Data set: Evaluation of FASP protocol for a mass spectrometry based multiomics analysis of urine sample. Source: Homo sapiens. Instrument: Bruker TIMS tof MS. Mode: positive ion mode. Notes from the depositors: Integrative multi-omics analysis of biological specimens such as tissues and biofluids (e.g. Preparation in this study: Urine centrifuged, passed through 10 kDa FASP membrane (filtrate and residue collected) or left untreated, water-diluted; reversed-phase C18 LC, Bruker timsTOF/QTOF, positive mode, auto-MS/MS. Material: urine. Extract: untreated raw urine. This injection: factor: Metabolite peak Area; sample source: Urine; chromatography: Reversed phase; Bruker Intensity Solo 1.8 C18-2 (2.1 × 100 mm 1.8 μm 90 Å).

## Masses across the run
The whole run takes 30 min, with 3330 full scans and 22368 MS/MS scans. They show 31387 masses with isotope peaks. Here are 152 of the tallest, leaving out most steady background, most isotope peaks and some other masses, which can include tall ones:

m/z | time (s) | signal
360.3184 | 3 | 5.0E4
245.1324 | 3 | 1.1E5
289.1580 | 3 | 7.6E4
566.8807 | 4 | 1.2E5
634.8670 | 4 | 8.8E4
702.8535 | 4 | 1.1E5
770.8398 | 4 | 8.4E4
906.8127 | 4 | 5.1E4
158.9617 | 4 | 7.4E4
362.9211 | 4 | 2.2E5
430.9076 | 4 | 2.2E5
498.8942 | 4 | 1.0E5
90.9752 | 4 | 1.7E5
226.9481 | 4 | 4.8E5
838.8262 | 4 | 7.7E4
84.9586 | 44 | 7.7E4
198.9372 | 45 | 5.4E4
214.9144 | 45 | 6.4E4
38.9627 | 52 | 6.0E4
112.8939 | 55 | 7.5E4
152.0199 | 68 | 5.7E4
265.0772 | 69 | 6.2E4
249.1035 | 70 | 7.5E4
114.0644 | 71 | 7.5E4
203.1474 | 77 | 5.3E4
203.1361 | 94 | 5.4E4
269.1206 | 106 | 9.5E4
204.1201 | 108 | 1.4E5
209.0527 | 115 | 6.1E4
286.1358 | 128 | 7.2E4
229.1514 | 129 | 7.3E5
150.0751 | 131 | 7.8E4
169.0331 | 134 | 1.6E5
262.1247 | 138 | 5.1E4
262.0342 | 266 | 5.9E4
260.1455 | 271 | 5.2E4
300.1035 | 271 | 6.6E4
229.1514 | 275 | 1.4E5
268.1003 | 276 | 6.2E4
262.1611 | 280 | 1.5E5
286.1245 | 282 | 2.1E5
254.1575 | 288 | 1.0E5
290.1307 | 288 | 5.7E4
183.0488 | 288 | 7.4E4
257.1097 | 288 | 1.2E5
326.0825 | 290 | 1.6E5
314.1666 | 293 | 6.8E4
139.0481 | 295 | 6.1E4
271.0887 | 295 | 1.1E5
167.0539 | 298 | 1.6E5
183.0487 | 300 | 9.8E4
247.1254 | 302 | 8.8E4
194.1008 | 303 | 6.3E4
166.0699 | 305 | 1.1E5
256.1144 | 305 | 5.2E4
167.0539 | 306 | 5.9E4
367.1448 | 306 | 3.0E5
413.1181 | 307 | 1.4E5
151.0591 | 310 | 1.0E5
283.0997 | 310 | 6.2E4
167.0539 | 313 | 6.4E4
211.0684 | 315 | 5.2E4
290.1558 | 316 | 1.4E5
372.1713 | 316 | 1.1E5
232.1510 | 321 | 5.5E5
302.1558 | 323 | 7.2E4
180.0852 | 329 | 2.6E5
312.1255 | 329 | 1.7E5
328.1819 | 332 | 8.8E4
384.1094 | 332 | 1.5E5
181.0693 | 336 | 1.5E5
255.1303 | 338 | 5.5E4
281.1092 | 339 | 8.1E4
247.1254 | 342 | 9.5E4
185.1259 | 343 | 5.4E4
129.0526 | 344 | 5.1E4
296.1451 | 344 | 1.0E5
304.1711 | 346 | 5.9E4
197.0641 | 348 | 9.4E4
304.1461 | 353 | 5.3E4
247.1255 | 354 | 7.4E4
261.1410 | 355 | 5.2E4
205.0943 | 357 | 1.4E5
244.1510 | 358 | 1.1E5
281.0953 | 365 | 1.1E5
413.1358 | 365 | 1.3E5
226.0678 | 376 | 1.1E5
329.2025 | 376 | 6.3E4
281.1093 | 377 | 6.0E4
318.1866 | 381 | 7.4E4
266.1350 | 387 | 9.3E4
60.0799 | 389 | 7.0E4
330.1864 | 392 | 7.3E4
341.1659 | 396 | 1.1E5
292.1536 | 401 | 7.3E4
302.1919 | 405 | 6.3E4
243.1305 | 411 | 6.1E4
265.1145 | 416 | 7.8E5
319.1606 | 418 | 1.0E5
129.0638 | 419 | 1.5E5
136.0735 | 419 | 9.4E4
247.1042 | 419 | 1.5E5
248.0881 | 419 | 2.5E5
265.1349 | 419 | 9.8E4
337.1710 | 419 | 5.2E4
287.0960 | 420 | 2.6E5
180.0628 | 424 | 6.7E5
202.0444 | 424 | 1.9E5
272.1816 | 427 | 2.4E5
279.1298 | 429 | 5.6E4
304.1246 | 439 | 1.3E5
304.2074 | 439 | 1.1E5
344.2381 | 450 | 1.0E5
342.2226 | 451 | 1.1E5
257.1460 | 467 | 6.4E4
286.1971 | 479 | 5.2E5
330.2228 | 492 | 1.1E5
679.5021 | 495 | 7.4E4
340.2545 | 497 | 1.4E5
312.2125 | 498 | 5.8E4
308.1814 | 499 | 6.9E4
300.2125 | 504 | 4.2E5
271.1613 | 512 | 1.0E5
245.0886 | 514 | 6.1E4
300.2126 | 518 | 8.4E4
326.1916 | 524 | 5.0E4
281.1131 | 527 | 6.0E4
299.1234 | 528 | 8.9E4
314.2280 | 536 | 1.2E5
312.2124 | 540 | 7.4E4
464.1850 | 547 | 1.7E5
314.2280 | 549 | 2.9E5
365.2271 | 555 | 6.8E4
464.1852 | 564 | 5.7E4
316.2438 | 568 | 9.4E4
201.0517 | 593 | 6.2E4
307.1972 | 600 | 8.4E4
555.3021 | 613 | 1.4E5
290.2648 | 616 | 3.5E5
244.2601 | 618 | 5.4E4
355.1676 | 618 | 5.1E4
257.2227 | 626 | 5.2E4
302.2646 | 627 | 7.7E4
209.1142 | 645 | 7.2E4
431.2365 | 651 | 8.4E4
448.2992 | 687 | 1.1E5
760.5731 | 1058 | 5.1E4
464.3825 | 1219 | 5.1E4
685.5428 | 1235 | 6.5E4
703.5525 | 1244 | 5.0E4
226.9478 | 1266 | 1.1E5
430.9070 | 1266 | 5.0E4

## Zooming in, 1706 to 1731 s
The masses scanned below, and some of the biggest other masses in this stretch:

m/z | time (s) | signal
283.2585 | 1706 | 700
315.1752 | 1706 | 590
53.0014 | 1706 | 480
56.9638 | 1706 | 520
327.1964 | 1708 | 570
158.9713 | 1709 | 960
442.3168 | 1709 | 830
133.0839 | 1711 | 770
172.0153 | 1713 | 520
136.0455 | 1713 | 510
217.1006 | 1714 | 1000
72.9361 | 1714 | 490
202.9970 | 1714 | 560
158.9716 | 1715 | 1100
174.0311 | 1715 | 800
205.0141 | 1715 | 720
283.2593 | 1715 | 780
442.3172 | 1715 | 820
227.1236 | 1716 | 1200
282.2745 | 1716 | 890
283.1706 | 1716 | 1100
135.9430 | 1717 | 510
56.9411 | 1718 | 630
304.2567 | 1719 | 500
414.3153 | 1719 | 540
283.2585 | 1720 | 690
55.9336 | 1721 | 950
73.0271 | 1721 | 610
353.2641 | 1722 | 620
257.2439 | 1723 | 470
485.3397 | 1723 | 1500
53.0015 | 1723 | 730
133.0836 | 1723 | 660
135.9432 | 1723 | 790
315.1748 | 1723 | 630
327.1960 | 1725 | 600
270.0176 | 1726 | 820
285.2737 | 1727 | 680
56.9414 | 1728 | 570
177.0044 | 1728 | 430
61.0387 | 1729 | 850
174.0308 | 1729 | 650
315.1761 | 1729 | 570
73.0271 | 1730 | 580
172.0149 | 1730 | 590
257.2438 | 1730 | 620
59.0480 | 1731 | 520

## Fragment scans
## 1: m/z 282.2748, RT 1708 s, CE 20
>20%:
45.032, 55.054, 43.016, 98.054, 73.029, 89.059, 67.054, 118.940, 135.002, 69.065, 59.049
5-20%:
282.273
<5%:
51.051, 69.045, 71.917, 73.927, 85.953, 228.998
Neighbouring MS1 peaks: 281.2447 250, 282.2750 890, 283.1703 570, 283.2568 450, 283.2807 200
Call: Ion formula probably C18H36NO+. A better scan would help confirm this. Estimated probability 0.87.
Candidates for C18H37NO2 [M+H-H2O]+, with the chance of each:
Palmitoylethanolamide, CCCCCCCCCCCCCCCC(=O)NCCO 0.23
none of these 0.77
Peak formulas, by exact mass:
67.054 C5H7+
59.049 C3H7O+
55.054 C4H7+
45.032 C2H5O+
43.016 C2H3O+

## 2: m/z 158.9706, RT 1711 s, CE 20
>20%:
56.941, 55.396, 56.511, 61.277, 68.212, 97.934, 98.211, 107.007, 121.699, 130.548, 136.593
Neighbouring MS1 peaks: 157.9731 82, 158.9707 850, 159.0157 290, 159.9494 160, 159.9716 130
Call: Likely iron adduct ion: FeC4H7O3+. A better scan would help confirm this. Estimated probability 0.90.

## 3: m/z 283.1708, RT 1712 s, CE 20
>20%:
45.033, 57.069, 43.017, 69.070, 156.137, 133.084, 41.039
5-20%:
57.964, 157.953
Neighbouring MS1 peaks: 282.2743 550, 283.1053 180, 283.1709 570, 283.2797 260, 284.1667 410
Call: Ion formula C12H27O7+; adduct and structure open. A better scan would help confirm this. Estimated probability 0.93. The spectrum may be mixed.
Peak formulas, by exact mass:
133.084 C6H13O3+
69.070 C5H9+
57.069 C4H9+
45.033 C2H5O+
43.017 C2H3O+
41.039 C3H5+

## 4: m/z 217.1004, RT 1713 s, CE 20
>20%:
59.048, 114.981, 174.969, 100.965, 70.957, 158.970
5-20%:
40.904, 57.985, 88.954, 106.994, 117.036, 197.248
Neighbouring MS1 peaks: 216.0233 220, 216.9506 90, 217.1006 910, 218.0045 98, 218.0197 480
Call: Likely inorganic or metal-containing ion. A better scan would help confirm this. Estimated probability 0.78.

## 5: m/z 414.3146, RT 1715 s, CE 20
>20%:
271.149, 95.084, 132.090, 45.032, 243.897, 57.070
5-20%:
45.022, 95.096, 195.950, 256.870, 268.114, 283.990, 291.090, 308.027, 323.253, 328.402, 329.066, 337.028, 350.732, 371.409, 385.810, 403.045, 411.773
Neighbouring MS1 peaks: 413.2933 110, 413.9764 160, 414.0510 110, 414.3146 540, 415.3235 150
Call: Mass differences fit C3H9NO2 to 323.253. Low-mass fragments fit 57.070 C4H9+, 45.032 C2H5O+.

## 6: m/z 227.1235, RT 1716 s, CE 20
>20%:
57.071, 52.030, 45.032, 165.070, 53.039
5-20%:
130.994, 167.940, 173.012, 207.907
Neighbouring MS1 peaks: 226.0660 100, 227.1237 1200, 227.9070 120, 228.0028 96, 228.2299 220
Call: Low-mass fragments fit 57.071 C4H9+, 53.039 C4H5+, 45.032 C2H5O+.

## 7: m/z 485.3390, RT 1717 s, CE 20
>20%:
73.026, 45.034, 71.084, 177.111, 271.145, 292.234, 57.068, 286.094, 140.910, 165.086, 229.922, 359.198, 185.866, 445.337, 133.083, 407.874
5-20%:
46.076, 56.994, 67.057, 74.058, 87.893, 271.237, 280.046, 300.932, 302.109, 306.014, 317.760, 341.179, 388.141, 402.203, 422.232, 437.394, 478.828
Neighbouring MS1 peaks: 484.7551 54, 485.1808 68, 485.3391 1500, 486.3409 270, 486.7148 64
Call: Low-mass fragments fit 74.058 C3H8NO+, 71.084 C5H11+, 57.068 C4H9+, 45.034 C2H5O+.

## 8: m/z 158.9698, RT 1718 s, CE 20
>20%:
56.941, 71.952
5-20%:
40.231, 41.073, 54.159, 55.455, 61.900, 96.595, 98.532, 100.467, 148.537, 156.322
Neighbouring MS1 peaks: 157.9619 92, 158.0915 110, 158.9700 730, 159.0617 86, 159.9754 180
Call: Likely inorganic or metal-containing ion. A better scan would help confirm this. Estimated probability 0.78.

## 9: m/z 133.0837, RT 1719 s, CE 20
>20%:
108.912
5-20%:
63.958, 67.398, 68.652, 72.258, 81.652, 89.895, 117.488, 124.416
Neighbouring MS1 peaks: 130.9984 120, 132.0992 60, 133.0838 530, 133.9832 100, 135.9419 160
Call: Ion formula probably C6H13O3+. A better scan would help confirm this. Much of the strong signal is not assigned to this ion.

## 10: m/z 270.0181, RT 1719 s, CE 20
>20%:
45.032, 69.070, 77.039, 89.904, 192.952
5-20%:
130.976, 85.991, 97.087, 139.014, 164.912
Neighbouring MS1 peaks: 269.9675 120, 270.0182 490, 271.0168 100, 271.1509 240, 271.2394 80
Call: Low-mass fragments fit 69.070 C5H9+, 45.032 C2H5O+.

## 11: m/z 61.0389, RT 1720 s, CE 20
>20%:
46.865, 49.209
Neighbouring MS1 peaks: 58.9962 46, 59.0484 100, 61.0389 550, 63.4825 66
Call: Ion formula CH5N2O+; adduct and structure open. A better scan would help confirm this.

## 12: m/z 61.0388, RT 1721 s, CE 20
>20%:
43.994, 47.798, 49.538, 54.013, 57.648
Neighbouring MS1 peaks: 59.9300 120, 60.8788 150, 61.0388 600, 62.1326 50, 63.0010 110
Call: Ion formula CH5N2O+; adduct and structure open. A better scan would help confirm this. Much of the strong signal is not assigned to this ion.

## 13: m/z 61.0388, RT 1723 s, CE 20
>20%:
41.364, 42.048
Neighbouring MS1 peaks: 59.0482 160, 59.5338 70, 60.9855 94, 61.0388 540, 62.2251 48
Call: Ion formula CH5N2O+; adduct and structure open. A better scan would help confirm this. Much of the strong signal is not assigned to this ion.

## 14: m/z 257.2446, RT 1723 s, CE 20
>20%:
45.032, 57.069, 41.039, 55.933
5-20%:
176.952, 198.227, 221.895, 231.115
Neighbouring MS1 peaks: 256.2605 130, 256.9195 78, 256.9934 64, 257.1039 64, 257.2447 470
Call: Ion formula probably C16H33O2+. A better scan would help confirm this. Estimated probability 0.70.
Peak formulas, by exact mass:
57.069 C4H9+
45.032 C2H5O+
41.039 C3H5+

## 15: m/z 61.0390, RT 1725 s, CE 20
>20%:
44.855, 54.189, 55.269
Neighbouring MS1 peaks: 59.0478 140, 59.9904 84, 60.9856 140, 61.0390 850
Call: Ion formula CH5N2O+; adduct and structure open. A better scan would help confirm this. Much of the strong signal is not assigned to this ion.

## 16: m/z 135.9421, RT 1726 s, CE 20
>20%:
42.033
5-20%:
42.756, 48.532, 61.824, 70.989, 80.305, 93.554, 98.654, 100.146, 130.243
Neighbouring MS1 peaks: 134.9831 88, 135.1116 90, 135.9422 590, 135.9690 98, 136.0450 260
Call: Likely inorganic or metal-containing ion. A better scan would help confirm this. Estimated probability 0.74.

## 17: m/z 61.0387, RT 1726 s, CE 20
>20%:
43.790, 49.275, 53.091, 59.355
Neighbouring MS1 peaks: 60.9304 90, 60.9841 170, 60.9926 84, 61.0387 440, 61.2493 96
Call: Ion formula CH5N2O+; adduct and structure open. A better scan would help confirm this. Much of the strong signal is not assigned to this ion. The spectrum may be mixed.

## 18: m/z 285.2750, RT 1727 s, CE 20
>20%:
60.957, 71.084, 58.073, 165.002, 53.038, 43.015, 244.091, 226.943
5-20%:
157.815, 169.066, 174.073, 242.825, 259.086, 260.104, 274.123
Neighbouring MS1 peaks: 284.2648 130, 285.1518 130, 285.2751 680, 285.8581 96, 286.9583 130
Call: Ion formula probably C18H37O2+. A better scan would help confirm this. Much of the strong signal is not assigned to this ion.

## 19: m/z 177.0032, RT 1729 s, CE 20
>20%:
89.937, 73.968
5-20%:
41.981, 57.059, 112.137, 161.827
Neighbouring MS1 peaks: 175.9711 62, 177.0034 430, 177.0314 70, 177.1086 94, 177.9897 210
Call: Likely inorganic or metal-containing ion. Estimated probability 0.65.

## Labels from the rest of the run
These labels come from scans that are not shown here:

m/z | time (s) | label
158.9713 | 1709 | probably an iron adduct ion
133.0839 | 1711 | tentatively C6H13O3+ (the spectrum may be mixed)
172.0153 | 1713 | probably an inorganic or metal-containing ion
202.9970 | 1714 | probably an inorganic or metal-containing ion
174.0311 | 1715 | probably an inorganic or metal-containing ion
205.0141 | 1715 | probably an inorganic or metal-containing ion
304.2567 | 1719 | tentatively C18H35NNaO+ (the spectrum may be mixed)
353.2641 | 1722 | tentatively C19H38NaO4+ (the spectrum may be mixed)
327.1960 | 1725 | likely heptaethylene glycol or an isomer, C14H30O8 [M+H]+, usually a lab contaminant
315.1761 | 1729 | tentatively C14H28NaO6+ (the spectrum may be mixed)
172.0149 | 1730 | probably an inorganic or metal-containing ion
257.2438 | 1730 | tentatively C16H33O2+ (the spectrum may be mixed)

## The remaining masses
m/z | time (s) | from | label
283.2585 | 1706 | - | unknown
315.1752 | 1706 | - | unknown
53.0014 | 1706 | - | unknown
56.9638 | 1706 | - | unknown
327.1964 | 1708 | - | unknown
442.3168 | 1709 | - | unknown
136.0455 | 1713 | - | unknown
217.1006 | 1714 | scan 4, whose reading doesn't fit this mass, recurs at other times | unknown (perhaps background, or a peak's tail)
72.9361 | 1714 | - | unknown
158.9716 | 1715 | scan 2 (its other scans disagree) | probably an iron adduct ion
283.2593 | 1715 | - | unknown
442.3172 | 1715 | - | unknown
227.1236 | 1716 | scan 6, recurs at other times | unknown (perhaps background, or a peak's tail)
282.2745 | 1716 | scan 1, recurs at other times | tentatively C18H36NO+ (perhaps background, or a peak's tail)
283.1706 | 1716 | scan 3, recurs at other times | probably C12H27O7+ (the spectrum may be mixed) (perhaps background, or a peak's tail)
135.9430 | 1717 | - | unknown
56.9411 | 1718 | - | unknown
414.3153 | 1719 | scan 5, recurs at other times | unknown (perhaps background, or a peak's tail)
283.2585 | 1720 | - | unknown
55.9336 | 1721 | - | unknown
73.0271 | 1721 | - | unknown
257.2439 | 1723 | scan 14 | tentatively C16H33O2+
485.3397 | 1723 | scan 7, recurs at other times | unknown (perhaps background, or a peak's tail)
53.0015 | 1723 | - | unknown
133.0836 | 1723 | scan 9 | tentatively C6H13O3+ (the spectrum may be mixed)
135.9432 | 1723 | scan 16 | probably an inorganic or metal-containing ion
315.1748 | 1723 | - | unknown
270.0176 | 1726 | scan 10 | unknown
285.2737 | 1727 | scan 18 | tentatively C18H37O2+ (the spectrum may be mixed)
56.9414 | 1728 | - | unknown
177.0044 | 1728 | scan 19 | probably an inorganic or metal-containing ion
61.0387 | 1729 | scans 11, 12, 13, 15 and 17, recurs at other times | probably CH5N2O+ (perhaps background, or a peak's tail)
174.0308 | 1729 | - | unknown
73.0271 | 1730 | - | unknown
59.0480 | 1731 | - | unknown